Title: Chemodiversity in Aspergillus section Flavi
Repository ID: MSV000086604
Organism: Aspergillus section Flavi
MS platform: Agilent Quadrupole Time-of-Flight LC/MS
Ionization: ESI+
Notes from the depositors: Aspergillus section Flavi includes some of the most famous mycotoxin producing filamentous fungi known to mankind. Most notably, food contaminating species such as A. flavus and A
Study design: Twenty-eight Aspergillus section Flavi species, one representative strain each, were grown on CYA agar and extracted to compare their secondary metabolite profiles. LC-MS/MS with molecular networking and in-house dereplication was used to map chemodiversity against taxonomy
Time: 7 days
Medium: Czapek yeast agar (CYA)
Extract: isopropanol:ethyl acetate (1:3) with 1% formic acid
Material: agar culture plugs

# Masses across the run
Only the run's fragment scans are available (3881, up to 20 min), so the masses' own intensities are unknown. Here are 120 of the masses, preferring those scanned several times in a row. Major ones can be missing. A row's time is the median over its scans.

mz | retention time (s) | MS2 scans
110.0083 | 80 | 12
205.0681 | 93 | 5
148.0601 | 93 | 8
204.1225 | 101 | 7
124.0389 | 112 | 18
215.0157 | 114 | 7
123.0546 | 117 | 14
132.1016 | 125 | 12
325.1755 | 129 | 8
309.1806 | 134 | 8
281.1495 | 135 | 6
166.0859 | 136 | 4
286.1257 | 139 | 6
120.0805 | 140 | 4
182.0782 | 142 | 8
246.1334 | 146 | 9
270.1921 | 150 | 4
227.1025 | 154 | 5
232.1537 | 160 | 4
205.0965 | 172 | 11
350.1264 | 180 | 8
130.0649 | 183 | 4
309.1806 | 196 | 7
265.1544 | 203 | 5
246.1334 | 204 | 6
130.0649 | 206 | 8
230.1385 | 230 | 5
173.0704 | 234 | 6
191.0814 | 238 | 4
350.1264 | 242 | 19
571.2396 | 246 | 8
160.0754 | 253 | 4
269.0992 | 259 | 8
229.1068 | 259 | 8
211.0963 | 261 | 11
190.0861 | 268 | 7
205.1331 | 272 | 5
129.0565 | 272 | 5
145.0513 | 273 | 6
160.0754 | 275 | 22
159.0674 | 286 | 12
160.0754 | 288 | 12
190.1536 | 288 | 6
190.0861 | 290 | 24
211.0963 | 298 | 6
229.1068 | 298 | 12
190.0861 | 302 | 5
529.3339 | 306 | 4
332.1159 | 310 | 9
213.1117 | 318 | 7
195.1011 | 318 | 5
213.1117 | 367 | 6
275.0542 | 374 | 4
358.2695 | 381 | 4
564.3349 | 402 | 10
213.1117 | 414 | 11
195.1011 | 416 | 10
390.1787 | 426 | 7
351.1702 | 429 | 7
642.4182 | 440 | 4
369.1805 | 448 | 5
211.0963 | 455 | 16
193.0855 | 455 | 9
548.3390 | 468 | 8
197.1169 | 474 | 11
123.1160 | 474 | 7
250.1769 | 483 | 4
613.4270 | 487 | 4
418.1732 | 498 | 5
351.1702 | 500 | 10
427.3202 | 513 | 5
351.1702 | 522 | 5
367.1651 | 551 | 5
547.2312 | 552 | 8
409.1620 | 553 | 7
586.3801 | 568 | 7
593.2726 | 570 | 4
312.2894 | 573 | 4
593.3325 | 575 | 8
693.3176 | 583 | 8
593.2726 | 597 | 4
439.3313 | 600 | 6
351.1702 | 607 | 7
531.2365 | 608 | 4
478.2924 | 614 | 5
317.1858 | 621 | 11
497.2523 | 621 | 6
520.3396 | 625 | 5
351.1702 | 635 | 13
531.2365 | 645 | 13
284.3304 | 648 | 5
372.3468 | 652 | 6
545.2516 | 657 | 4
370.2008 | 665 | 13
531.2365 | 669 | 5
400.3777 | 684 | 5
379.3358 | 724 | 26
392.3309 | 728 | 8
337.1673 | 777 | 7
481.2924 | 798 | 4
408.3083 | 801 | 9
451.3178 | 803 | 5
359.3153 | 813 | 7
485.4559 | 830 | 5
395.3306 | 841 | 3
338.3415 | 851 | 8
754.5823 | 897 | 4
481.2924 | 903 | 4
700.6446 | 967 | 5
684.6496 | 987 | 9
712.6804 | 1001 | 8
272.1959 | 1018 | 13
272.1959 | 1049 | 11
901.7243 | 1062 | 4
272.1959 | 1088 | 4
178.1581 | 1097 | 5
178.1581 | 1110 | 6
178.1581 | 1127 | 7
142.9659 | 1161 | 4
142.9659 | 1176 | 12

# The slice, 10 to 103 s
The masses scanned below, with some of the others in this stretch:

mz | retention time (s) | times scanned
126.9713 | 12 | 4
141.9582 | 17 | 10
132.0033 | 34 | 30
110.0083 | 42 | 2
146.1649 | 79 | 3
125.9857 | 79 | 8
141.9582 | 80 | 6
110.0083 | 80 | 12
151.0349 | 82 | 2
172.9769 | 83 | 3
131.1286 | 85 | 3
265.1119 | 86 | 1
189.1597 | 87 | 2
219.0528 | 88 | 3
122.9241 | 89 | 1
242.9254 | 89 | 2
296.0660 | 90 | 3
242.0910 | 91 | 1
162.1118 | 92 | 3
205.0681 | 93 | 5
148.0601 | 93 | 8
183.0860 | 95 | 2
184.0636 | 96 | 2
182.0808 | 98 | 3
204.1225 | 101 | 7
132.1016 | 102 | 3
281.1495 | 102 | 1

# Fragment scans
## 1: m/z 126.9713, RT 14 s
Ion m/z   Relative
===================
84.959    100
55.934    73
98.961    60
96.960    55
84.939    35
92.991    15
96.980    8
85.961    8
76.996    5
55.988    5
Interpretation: Reads as inorganic or metal-containing ion. Estimated probability 0.80.

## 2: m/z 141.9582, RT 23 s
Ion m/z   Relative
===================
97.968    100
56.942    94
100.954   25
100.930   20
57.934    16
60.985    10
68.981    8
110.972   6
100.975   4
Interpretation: Reads as inorganic or metal-containing ion. Estimated probability 0.80.

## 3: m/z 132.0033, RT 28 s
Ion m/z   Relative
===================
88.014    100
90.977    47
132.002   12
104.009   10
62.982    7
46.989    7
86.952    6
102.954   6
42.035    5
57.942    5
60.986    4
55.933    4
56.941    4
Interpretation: Reads as inorganic or metal-containing ion. This scan alone may not settle the call. Estimated probability 0.78.

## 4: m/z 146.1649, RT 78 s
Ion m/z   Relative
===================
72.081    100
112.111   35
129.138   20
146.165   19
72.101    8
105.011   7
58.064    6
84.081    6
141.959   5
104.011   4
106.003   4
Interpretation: Level 2: spermidine | C7H19N3 | [M+H]+ | NCCCNCCCCN. Belongs to Organic nitrogen compounds / Organonitrogen compounds.
Peaks: 146.165: C7H20N3+ precursor; 129.138: C7H17N2+; 72.081: C4H10N+ from *CCCCN

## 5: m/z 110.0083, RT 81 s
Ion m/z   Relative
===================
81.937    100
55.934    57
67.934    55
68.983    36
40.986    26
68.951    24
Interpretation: Reads as inorganic or metal-containing ion. This scan alone may not settle the call. Estimated probability 0.77.

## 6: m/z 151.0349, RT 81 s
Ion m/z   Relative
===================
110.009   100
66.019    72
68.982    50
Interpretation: Best ion formula, uncertain: C3H7N2O5+. This ion alone may not settle the call. Estimated probability 0.71.
Peaks: 110.009: CH4NO5+

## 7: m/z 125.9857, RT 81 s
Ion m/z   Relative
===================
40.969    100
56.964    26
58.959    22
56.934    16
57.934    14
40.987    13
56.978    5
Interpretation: Reads as inorganic or metal-containing ion. Estimated probability 0.80.

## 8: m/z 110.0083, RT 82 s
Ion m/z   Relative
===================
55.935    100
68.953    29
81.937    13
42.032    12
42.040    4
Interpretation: Reads as inorganic or metal-containing ion. Estimated probability 0.80.

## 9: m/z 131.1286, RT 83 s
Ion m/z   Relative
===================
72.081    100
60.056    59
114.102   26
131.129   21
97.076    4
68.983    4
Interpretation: C5H14N4, seen as [M+H]+; assigned to Agmatine, N=C(N)NCCCCN. Estimated probability 0.94. Class: Organonitrogen compounds.
Peaks: 131.129: C5H15N4+ precursor; 114.102: C5H12N3+; 72.081: C4H10N+ from *CCCCN
Possible structures for C5H14N4 [M+H]+ (probability): Agmatine, N=C(N)NCCCCN (94%); not listed (6%)

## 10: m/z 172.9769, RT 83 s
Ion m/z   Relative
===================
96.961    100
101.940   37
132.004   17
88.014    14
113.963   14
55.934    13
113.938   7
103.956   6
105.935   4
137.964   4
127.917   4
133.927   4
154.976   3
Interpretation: Reads as inorganic or metal-containing ion. Estimated probability 0.80.

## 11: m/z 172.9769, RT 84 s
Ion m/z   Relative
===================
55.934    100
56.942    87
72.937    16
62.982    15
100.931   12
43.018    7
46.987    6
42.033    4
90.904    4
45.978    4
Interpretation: Reads as inorganic or metal-containing ion. Estimated probability 0.80.

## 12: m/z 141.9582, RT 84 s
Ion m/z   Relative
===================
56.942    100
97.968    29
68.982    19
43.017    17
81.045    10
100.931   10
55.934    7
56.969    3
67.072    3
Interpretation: Reads as inorganic or metal-containing ion. Estimated probability 0.80.

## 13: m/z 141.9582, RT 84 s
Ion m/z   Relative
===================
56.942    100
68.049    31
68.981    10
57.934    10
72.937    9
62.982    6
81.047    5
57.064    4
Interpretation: Reads as inorganic or metal-containing ion. Estimated probability 0.80.

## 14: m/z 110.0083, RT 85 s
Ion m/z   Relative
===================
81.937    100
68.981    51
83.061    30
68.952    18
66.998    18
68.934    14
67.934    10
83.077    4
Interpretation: Best ion formula, uncertain: CH4NO5+. This scan alone may not settle the call. Much of the strong signal is not assigned to this ion.

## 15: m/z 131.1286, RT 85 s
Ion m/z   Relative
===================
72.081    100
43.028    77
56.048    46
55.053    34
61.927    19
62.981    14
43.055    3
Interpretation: Likely Agmatine, N=C(N)NCCCCN (C5H14N4, [M+H]+). Estimated probability 0.87. Class: Organonitrogen compounds. This scan alone may not settle the call.
Peaks: 72.081: C4H10N+ from *CCCCN
Possible structures for C5H14N4 [M+H]+ (probability): Agmatine, N=C(N)NCCCCN (87%); not listed (13%)

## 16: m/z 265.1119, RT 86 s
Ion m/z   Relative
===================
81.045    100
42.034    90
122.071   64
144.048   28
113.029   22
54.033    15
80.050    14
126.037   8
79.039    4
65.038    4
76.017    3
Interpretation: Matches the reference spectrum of Thiamine. Formula C12H17N4OS, ion [M]+, structure c1sc(CCO)c(C)[n+]1Cc1cnc(C)nc1N. Class: Organoheterocyclic compounds / Diazines.
Peaks: 144.048: C6H10NOS+; 126.037: C6H8NS+; 122.071: C6H8N3+ from *Cc1cnc(C)nc1N; 81.045: C4H5N2+; 80.050: C5H6N+; 65.038: C5H5+; 54.033: C3H4N+; 42.034: C2H4N+

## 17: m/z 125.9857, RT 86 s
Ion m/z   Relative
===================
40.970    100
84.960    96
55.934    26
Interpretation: Reads as inorganic or metal-containing ion. Estimated probability 0.80.

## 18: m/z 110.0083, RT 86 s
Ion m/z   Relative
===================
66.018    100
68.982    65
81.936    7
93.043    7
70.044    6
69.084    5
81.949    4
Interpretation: Best ion formula, uncertain: CH4NO5+. Estimated probability 0.59.

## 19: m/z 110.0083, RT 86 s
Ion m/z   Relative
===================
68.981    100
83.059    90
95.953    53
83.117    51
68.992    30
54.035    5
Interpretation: Best ion formula, uncertain: CH4NO5+. This scan alone may not settle the call. Much of the strong signal is not assigned to this ion.

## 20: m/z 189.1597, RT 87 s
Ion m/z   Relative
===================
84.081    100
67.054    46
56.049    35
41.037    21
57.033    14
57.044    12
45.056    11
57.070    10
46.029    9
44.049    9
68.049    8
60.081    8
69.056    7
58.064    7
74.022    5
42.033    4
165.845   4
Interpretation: C9H20N2O2, [M+H]+: Nepsilon,nepsilon,nepsilon-trimethyllysine or an isomer (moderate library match). C[N+](C)(C)CCCCC(N)C(=O)[O-]. Class: Carboxylic acids and derivatives.
Peaks: 84.081: C5H10N+; 67.054: C5H7+; 60.081: C3H10N+; 58.064: C3H8N+; 57.070: C4H9+; 56.049: C3H6N+; 44.049: C2H6N+; 42.033: C2H4N+; 41.037: C3H5+

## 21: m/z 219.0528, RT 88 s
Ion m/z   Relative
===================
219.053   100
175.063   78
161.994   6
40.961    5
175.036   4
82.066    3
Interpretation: Best ion formula, uncertain: C8H12ClN2O3+. Estimated probability 0.76.
Peaks: 219.053: C8H12ClN2O3+ precursor; 175.063: C7H12ClN2O+; 161.994: C5H5ClNO3+; 82.066: C5H8N+

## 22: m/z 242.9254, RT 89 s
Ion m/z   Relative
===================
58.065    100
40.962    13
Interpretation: Reads as inorganic or metal-containing ion. This scan alone may not settle the call. Estimated probability 0.78.

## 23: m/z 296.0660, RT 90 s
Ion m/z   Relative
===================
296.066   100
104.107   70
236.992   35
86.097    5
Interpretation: C8H20NO6P, seen as [M+K]+; assigned to Glycero-3-phosphocholine, C[N+](C)(C)CCOP(=O)([O-])OCC(O)CO. Estimated probability 0.95. Class: Glycerophospholipids.
Peaks: 296.066: C8H20KNO6P+ precursor; 236.992: C5H11KO6P+ from *CCOP(=O)([O-])OCC(O)CO; 104.107: C5H14NO+ choline; 86.097: C5H12N+
Possible structures for C8H20NO6P [M+K]+ (probability): Glycero-3-phosphocholine, C[N+](C)(C)CCOP(=O)([O-])OCC(O)CO (95%); not listed (5%)

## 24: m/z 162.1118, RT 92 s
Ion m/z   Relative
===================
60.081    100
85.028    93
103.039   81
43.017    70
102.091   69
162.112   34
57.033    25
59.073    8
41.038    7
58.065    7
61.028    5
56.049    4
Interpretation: Composition C7H16NO3+; not identified further. Estimated probability 1.00. Class: Organonitrogen compounds.
Peaks: 162.112: C7H16NO3+ precursor; 103.039: C4H7O3+; 102.091: C5H12NO+; 85.028: C4H5O2+; 61.028: C2H5O2+; 60.081: C3H10N+; 58.065: C3H8N+; 57.033: C3H5O+; 43.017: C2H3O+; 41.038: C3H5+

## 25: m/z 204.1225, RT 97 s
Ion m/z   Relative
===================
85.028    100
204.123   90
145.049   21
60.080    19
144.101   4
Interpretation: Composition C9H18NO4+; not identified further. Estimated probability 1.00. Class: Carboxylic acids and derivatives.
Peaks: 204.123: C9H18NO4+ precursor; 145.049: C6H9O4+; 144.101: C7H14NO2+; 85.028: C4H5O2+; 60.080: C3H10N+

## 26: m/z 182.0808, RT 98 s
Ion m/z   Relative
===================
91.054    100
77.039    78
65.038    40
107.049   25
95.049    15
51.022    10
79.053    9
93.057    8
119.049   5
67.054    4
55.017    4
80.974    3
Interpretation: Composition C9H12NO3+; not identified further. Estimated probability 1.00.
Peaks: 119.049: C8H7O+; 107.049: C7H7O+; 95.049: C6H7O+; 91.054: C7H7+; 79.053: C6H7+; 77.039: C6H5+; 65.038: C5H5+; 51.022: C4H3+

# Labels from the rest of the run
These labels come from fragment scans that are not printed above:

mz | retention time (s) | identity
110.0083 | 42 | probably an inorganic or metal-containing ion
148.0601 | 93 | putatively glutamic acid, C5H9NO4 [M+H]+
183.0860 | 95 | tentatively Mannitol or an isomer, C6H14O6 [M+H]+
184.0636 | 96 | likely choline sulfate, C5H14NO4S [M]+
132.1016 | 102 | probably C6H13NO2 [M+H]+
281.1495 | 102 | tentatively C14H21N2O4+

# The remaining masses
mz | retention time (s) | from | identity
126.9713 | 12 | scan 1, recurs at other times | probably an inorganic or metal-containing ion (perhaps background, or a peak's tail)
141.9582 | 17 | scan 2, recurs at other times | probably an inorganic or metal-containing ion (perhaps background, or a peak's tail)
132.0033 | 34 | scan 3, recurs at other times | probably an inorganic or metal-containing ion (perhaps background, or a peak's tail)
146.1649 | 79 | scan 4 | putatively spermidine, C7H19N3 [M+H]+
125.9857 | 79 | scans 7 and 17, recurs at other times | probably an inorganic or metal-containing ion (perhaps background, or a peak's tail)
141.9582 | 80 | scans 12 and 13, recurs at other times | probably an inorganic or metal-containing ion (perhaps background, or a peak's tail)
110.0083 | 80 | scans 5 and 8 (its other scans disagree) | probably an inorganic or metal-containing ion
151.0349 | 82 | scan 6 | tentatively C3H7N2O5+
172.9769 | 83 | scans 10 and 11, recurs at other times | probably an inorganic or metal-containing ion (perhaps background, or a peak's tail)
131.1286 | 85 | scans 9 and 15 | Agmatine, C5H14N4 [M+H]+
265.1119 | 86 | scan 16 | putatively Thiamine, C12H17N4OS [M]+
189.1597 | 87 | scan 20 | tentatively Nepsilon,nepsilon,nepsilon-trimethyllysine or an isomer, C9H20N2O2 [M+H]+
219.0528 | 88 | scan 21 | tentatively C8H12ClN2O3+
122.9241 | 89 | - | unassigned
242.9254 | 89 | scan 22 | probably an inorganic or metal-containing ion
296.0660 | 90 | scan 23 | Glycero-3-phosphocholine, C8H20NO6P [M+K]+
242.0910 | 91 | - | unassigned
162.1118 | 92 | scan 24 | C7H16NO3+
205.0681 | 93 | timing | probably [M+Na]+ of the molecule that gives 183.0860 (tentatively Mannitol or an isomer)
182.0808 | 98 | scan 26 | C9H12NO3+
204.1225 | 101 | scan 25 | C9H18NO4+

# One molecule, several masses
- At 95 s, 2 masses probably come from one molecule, tentatively Mannitol or an isomer (C6H14O6): 183.0860 [M+H]+ and 205.0681 [M+Na]+.